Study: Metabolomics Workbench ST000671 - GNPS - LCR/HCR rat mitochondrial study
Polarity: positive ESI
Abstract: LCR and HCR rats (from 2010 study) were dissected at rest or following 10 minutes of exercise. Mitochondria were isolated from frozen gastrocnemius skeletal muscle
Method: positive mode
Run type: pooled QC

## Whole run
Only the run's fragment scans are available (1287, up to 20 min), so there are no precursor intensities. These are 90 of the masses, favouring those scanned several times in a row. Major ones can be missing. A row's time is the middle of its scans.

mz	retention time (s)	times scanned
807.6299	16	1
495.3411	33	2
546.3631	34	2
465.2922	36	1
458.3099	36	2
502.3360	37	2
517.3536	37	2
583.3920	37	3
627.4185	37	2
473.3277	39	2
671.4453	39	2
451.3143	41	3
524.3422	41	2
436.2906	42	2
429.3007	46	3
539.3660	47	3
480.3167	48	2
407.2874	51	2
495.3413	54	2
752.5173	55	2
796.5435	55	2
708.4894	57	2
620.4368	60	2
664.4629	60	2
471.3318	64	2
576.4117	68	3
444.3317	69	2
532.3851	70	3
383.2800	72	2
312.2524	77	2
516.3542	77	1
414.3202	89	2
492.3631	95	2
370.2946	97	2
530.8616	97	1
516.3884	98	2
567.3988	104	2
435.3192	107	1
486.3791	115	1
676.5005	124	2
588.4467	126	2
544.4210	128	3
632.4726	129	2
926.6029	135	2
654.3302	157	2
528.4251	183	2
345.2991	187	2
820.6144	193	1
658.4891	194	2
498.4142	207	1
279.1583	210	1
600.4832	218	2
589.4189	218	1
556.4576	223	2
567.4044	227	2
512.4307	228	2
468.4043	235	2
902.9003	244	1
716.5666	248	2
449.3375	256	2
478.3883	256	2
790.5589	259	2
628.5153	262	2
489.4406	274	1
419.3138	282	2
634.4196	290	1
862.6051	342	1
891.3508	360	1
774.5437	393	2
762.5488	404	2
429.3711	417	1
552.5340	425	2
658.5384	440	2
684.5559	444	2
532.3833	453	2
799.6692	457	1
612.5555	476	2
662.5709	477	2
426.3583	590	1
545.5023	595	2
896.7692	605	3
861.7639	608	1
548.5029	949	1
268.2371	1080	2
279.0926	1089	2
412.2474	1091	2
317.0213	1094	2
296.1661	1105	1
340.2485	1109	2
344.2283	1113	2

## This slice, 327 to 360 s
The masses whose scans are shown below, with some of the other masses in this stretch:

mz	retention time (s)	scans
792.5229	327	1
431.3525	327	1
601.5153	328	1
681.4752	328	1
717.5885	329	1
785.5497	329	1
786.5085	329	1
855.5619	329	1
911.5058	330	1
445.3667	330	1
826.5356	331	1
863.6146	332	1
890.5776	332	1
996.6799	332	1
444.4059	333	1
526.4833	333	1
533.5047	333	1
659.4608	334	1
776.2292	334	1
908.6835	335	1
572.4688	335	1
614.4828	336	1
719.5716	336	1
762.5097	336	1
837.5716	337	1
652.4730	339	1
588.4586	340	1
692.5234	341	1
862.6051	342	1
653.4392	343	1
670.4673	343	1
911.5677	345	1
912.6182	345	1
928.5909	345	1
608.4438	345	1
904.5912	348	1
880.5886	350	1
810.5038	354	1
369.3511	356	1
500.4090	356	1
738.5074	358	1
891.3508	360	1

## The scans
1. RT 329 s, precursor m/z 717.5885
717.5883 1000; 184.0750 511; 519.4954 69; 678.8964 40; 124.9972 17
Ion C40H82N2O6P+, likely [M+H]+ of C40H81N2O6P; structure open. Estimated probability 0.96. Class: Sphingolipids.
Peak formulas, by exact mass: 184.0750 C12H10NO+; 519.4954 C38H63+; 717.5883 precursor

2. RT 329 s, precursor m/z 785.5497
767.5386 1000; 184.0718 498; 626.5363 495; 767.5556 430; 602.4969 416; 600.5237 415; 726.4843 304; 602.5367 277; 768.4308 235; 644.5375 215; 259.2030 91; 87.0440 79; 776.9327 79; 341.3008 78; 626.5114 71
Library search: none. No formula scored well. Neutral losses: H2O to 767.5386. By mass alone: 87.0440 C4H7O2+.

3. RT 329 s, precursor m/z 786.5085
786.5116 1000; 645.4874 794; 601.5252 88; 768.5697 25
phosphatidylethanolamine; PE 40:9; C45H72NO8P; [M+H]+.
Peak formulas, by exact mass: 645.4874 C43H65O4+; 786.5116 precursor

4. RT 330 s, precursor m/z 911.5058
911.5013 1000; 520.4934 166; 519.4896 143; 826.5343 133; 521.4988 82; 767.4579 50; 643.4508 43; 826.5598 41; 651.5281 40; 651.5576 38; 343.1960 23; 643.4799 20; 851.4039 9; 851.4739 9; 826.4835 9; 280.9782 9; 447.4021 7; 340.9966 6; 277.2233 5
Ion formula C46H81KO13P+; adduct and structure open. Estimated probability 0.94. Class: Glycerophospholipids. Another ion of the same compound would help confirm this.
Peak formulas, by exact mass: 447.4021 C26H55O5+; 651.5576 C40H75O6+; 826.5343 C45H79O11P+•; 911.5013 precursor

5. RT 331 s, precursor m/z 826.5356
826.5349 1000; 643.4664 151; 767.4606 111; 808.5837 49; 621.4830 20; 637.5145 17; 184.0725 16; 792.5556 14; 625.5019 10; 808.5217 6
Ion C46H78NNaO8P+, likely [M+Na]+ of C46H78NO8P; structure open. Estimated probability 0.98. Class: Glycerophospholipids.
Peak formulas, by exact mass: 767.4606 C43H69NaO8P+ (C3H9N lost); 826.5349 precursor

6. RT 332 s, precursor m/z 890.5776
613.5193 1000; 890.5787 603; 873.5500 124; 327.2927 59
Level 3: PI 37:4 | C46H81O13P | [M+NH4]+. Only the total of carbons and double bonds is known.
Peak formulas, by exact mass: 613.5193 C40H69O4+; 873.5500 C46H82O13P+ (NH3 lost); 890.5787 precursor

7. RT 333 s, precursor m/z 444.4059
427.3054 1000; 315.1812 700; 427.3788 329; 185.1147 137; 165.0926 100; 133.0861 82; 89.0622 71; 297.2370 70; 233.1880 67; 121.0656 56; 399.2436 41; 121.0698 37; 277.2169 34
Ion formula C26H54NO4+; adduct and structure open. This scan alone may not settle the call. Some main peaks are unassigned, so the spectrum may be mixed.

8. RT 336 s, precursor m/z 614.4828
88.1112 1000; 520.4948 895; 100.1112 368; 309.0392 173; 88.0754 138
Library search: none. No formula scored well. By mass alone: 100.1112 C6H14N+, 88.1112 C5H14N+, 88.0754 C4H10NO+.

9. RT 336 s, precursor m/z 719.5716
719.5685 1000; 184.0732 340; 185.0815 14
Ion C39H80N2O7P+, likely [M+H]+ of C39H79N2O7P; structure open. This scan alone may not settle the call. Estimated probability 0.83.
Peak formulas, by exact mass: 184.0732 C5H15NO4P+; 185.0815 C9H13O4+; 719.5685 precursor

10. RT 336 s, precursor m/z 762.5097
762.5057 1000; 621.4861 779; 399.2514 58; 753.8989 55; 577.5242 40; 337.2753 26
Fragments are those of a phosphatidylethanolamine. Mass fits PE 38:7, C43H72NO8P, as [M+H]+.

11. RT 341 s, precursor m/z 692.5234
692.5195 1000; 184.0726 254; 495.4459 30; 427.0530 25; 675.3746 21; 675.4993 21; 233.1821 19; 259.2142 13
phosphatidylcholine; PC 29:0; C37H74NO8P; [M+H]+. Only the total of carbons and double bonds is known.
Peak formulas, by exact mass: 184.0726 C5H15NO4P+; 495.4459 C34H57NO+•; 675.4993 C37H72O8P+ (NH3 lost); 692.5195 precursor

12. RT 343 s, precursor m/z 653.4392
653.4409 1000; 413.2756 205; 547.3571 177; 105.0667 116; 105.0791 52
Tentative composition C40H61O7+. Another ion of the same compound would help confirm this.

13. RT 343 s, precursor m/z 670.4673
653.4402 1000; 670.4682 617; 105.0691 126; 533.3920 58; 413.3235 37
[M+NH4]+ of C40H60O7; a weak lead is CCCCCCCCCCCCCCCCCC(=O)OCC(O)C1OC(c2ccc(C)cc2)OC2COC(c3ccc(C)cc3)OC21 or something close to it. Estimated probability 0.59.
Peak formulas, by exact mass: 105.0691 C8H9+; 653.4402 C40H61O7+ (NH3 lost); 670.4682 precursor

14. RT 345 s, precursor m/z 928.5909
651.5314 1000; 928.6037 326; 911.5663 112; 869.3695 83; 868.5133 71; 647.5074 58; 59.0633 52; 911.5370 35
Lipid: PI 40:6 (C49H83O13P, [M+NH4]+).
Peak formulas, by exact mass: 647.5074 C36H71O9+; 911.5663 C49H84O13P+ (NH3 lost)

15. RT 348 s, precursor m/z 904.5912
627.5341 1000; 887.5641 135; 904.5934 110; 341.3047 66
Ion C47H87NO13P+, likely [M+NH4]+ of C47H83O13P; structure open. Estimated probability 0.99. Class: Glycerophospholipids.
Peak formulas, by exact mass: 341.3047 C21H41O3+; 627.5341 C41H71O4+; 887.5641 C47H84O13P+ (NH3 lost); 904.5934 precursor

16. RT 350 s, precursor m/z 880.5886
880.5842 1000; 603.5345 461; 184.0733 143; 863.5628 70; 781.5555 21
Precursor ion composition C45H87NO13P+; no structure assigned.
Peak formulas, by exact mass: 184.0733 C5H15NO4P+; 603.5345 C39H71O4+; 863.5628 C45H84O13P+ (NH3 lost); 880.5842 precursor

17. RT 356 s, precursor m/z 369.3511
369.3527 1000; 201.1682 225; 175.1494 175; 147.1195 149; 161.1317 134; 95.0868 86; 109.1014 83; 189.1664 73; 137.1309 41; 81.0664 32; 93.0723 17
Ion formula C27H45+; adduct and structure open.

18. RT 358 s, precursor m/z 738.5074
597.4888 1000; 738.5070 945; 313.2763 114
PE 36:5, C41H72NO8P, [M+H]+; phosphatidylethanolamine by its class-specific fragments.
Peak formulas, by exact mass: 313.2763 C22H35N+•; 597.4888 C39H65O4+; 738.5070 precursor

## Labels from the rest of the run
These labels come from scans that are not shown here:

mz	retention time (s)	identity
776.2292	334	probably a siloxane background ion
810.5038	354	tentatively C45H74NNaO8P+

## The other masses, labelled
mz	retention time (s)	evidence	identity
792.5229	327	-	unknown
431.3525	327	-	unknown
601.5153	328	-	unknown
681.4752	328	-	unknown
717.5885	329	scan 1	probably C40H81N2O6P [M+H]+
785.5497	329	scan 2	unknown
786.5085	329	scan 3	PE 40:9, C45H72NO8P [M+H]+
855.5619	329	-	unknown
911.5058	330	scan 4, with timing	probably [M+K]+ of the molecule that gives 890.5776 (PI 37:4)
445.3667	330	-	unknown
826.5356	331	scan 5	probably C46H78NO8P [M+Na]+
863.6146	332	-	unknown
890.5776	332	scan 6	PI 37:4, C46H81O13P [M+NH4]+
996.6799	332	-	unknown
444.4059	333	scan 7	probably C26H54NO4+ (the spectrum may be mixed)
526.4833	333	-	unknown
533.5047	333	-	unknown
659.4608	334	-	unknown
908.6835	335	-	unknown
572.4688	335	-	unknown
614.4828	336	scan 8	unknown
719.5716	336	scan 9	probably C39H79N2O7P [M+H]+
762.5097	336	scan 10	PE 38:7, C43H72NO8P [M+H]+
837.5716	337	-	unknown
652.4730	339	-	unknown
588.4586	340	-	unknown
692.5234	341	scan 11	PC 29:0, C37H74NO8P [M+H]+
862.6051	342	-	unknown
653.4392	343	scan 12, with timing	probably [M+H]+ of the molecule that gives 670.4673 (C40H60O7), usually a lab contaminant
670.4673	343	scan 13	tentatively CCCCCCCCCCCCCCCCCC(=O)OCC(O)C1OC(c2ccc(C)cc2)OC2COC(c3ccc(C)cc3)OC21 or an isomer, C40H60O7 [M+NH4]+, usually a lab contaminant
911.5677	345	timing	probably [M+H]+ of the molecule that gives 928.5909 (PI 40:6)
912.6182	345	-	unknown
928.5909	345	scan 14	PI 40:6, C49H83O13P [M+NH4]+
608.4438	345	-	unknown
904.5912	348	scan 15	probably C47H83O13P [M+NH4]+
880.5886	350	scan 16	C45H87NO13P+
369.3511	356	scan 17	probably C27H45+
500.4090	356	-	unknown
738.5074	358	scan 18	PE 36:5, C41H72NO8P [M+H]+
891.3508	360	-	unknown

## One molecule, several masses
- At 332 s, 2 masses probably come from one molecule, PI 37:4 (C46H81O13P): 890.5776 [M+NH4]+ and 911.5058 [M+K]+.
- At 343 s, 2 masses probably come from one molecule, tentatively CCCCCCCCCCCCCCCCCC(=O)OCC(O)C1OC(c2ccc(C)cc2)OC2COC(c3ccc(C)cc3)OC21 or an isomer (C40H60O7), usually a lab contaminant: 670.4673 [M+NH4]+ and 653.4392 [M+H]+.
- At 345 s, 2 masses probably come from one molecule, PI 40:6 (C49H83O13P): 928.5909 [M+NH4]+ and 911.5677 [M+H]+.